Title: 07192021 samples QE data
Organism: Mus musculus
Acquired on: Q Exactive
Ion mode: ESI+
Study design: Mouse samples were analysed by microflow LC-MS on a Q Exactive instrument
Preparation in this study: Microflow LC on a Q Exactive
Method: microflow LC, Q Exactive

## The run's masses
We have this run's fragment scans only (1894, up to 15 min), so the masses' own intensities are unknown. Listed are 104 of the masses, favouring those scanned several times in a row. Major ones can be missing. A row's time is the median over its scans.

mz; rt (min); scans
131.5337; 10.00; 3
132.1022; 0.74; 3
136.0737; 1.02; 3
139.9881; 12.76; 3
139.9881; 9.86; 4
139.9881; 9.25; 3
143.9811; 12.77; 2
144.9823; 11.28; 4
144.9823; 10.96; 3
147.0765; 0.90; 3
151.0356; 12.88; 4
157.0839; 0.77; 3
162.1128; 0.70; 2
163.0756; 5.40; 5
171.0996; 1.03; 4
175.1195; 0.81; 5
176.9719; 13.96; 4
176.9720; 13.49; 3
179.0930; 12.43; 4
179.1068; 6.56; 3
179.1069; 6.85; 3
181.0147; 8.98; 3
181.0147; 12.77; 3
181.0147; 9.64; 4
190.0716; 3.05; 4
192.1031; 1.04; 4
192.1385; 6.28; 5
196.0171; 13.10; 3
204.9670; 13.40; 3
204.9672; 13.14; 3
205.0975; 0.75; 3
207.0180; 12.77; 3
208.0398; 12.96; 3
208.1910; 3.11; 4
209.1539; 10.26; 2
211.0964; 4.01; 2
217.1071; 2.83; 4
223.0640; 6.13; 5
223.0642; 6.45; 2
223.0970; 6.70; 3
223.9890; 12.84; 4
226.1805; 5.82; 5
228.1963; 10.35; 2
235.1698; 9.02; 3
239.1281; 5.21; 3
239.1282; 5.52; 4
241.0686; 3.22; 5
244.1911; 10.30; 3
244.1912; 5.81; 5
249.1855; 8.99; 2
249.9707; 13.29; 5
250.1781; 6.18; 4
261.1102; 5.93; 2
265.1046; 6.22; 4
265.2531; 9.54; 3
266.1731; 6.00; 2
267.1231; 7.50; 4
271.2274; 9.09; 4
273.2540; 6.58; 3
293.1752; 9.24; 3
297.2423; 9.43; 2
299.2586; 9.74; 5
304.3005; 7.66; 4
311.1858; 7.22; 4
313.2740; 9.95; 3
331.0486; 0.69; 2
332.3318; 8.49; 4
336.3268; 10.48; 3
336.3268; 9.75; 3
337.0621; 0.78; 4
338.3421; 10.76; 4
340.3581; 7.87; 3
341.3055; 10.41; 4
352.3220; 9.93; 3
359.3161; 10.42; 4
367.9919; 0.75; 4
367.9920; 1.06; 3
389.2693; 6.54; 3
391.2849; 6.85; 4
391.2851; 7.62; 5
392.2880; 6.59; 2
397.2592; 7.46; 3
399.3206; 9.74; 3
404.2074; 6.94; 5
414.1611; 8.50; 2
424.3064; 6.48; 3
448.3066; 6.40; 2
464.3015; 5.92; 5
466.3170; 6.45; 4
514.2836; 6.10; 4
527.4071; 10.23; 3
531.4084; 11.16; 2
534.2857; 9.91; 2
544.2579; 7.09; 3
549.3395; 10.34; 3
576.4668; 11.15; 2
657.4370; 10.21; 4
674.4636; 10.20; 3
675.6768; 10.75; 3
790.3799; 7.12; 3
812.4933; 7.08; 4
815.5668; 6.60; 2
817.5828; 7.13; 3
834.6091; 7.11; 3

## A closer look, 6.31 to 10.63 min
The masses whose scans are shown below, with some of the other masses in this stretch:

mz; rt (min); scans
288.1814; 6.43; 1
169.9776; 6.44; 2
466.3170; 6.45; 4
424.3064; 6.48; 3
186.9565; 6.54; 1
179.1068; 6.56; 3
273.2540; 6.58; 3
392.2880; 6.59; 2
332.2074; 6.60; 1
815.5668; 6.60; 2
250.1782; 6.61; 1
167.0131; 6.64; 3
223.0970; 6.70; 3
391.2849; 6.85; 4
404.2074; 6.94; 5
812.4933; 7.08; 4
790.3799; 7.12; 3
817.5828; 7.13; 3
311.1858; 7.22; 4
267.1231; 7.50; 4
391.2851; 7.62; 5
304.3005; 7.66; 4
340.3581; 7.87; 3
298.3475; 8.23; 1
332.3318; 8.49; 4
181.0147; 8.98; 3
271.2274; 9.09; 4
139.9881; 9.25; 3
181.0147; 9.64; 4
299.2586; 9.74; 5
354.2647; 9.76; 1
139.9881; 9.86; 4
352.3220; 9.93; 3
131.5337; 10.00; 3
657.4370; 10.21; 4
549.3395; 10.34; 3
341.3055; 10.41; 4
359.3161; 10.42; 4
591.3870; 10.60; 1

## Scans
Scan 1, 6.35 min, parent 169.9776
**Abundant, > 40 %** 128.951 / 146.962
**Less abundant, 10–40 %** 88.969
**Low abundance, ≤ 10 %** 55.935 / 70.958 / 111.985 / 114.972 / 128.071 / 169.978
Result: Likely inorganic or metal-containing ion. Confidence 0.80.

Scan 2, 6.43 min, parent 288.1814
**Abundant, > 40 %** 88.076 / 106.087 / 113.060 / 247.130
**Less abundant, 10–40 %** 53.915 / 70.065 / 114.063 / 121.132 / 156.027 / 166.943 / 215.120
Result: Tentative composition C14H26NO5+. The call may need more than this one scan.

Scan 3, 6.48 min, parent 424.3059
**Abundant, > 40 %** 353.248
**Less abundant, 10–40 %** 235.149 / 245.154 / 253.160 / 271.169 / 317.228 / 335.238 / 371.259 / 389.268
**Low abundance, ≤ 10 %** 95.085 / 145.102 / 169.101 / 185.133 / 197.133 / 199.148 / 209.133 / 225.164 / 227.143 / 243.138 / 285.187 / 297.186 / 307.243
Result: Neutral losses: H2O + NH3 to 389.268. Tentatively 7-Ketodeoxycholic acid, CC(CCC(=O)O)C1CCC2C3C(=O)CC4CC(O)CCC4(C)C3CC(O)C12C (C24H38O5, [M+NH4]+). Confidence 0.66. Class: Steroids and steroid derivatives.
Candidates for C24H38O5 [M+NH4]+, with the chance of each: 7-Ketodeoxycholic acid, CC(CCC(=O)O)C1CCC2C3C(=O)CC4CC(O)CCC4(C)C3CC(O)C12C 0.66 | none of these 0.34

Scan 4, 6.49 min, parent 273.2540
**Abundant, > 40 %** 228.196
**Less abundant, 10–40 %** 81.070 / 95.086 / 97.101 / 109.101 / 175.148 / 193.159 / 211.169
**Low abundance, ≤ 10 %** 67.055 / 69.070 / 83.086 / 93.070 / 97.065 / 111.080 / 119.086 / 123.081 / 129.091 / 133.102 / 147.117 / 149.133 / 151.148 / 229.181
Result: Neutral losses: C2H7N to 228.196. By mass alone: 109.101 C8H13+, 97.101 C7H13+, 95.086 C7H11+, 83.086 C6H11+, 81.070 C6H9+. Formula candidates: C15H33N2O2+ 0.22. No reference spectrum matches.

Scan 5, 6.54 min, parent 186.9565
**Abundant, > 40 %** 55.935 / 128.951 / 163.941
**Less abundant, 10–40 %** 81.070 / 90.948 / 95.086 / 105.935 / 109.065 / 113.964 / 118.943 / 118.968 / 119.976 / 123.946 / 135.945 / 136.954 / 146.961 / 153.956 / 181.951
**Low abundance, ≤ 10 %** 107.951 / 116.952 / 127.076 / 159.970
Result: Likely inorganic or metal-containing ion. Confidence 0.80.

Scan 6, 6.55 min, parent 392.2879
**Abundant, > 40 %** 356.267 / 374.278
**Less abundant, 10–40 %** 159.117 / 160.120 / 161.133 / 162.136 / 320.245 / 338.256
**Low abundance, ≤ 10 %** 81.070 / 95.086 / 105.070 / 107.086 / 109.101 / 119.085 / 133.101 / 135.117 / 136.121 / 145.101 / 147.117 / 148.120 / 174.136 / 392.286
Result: Neutral losses: H2O to 374.278, 2 H2O to 356.267, 3 H2O to 338.256. Composition C24H39O4+; not identified further. What was isolated is the M+1 isotope of that ion.

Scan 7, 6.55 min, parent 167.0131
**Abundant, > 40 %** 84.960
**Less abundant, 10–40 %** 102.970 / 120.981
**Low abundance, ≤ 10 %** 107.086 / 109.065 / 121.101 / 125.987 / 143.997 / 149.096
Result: Likely inorganic or metal-containing ion. Confidence 0.80.

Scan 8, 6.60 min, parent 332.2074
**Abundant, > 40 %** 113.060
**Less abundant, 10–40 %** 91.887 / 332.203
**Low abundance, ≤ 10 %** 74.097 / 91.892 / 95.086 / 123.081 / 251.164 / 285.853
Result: Tentative composition C16H30NO6+. This scan alone may not settle the call. Confidence 0.79.

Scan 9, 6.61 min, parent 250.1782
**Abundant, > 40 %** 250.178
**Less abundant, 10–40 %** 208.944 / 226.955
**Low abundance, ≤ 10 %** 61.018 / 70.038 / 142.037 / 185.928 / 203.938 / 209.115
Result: Likely inorganic or metal-containing ion. Confidence 0.80.

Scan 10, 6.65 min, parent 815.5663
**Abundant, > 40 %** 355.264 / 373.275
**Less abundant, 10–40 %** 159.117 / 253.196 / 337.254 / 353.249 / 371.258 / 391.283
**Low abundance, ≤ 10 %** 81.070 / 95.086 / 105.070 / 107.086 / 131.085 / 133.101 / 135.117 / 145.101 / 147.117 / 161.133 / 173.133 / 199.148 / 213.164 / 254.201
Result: By mass alone: 173.133 C13H17+, 159.117 C12H15+, 147.117 C11H15+, 145.101 C11H13+, 133.101 C10H13+. Formula: undetermined. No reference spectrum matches.

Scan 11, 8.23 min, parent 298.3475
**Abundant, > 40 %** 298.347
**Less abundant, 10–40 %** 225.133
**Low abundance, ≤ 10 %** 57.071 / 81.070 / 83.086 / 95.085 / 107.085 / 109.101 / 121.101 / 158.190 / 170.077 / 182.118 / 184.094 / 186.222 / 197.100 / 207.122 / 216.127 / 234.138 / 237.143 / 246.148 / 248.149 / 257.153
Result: Tentative composition C20H44N+. The call may need more than this one scan.

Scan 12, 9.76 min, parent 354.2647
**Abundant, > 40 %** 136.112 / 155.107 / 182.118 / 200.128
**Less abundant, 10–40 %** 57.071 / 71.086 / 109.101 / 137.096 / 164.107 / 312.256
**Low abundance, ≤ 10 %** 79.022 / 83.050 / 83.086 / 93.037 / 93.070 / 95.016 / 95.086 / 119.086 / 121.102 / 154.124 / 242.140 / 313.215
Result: C20H36NO4+; most likely C20H35NO4 as [M+H]+. No structure assigned. Confidence 0.87.

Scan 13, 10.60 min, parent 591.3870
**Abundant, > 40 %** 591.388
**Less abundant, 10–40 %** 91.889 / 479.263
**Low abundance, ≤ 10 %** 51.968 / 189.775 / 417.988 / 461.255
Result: Tentative composition C32H56NaO8+. Another ion of the same compound would help confirm this.

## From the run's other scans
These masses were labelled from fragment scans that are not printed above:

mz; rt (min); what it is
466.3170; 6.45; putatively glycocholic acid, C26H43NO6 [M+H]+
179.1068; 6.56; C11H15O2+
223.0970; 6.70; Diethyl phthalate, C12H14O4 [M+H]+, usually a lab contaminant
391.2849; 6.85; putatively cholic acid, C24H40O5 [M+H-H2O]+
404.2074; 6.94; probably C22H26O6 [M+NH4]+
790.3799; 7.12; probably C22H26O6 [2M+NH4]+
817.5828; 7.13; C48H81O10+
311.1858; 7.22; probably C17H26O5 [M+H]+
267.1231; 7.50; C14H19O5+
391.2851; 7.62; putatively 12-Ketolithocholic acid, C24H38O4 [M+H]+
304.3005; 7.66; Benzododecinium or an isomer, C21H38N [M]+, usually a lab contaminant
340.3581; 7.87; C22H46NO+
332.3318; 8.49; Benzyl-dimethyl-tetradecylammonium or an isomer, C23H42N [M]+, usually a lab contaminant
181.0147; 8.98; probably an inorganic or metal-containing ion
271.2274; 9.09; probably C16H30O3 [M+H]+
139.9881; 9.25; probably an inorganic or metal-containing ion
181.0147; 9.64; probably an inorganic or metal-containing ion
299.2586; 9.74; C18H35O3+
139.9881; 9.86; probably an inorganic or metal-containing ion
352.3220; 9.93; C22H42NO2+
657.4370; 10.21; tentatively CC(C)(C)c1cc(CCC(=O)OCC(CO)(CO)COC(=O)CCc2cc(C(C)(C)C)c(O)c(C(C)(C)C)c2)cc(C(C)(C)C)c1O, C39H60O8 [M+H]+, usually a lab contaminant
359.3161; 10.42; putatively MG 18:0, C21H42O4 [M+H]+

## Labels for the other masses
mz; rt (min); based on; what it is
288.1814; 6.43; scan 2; tentatively C14H26NO5+
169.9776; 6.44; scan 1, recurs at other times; probably an inorganic or metal-containing ion (perhaps background, or a peak's tail)
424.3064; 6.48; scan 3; tentatively 7-Ketodeoxycholic acid, C24H38O5 [M+NH4]+
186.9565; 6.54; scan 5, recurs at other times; probably an inorganic or metal-containing ion (perhaps background, or a peak's tail)
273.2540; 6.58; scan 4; no label
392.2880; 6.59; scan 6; perhaps an isotope peak of C24H39O4+
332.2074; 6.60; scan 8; tentatively C16H30NO6+
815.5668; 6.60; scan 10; no label
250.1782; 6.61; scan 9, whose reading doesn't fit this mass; no label
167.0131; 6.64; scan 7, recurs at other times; probably an inorganic or metal-containing ion (perhaps background, or a peak's tail)
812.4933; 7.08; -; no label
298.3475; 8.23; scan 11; tentatively C20H44N+
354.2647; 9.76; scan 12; probably C20H35NO4 [M+H]+
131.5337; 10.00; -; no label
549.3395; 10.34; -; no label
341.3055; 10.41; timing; probably [M+H-H2O]+ of the molecule that gives 359.3161 (putatively MG 18:0)
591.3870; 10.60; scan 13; tentatively C32H56NaO8+

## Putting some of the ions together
- At 10.42 min, 2 masses probably come from one molecule, putatively MG 18:0 (C21H42O4): 359.3161 [M+H]+ and 341.3055 [M+H-H2O]+.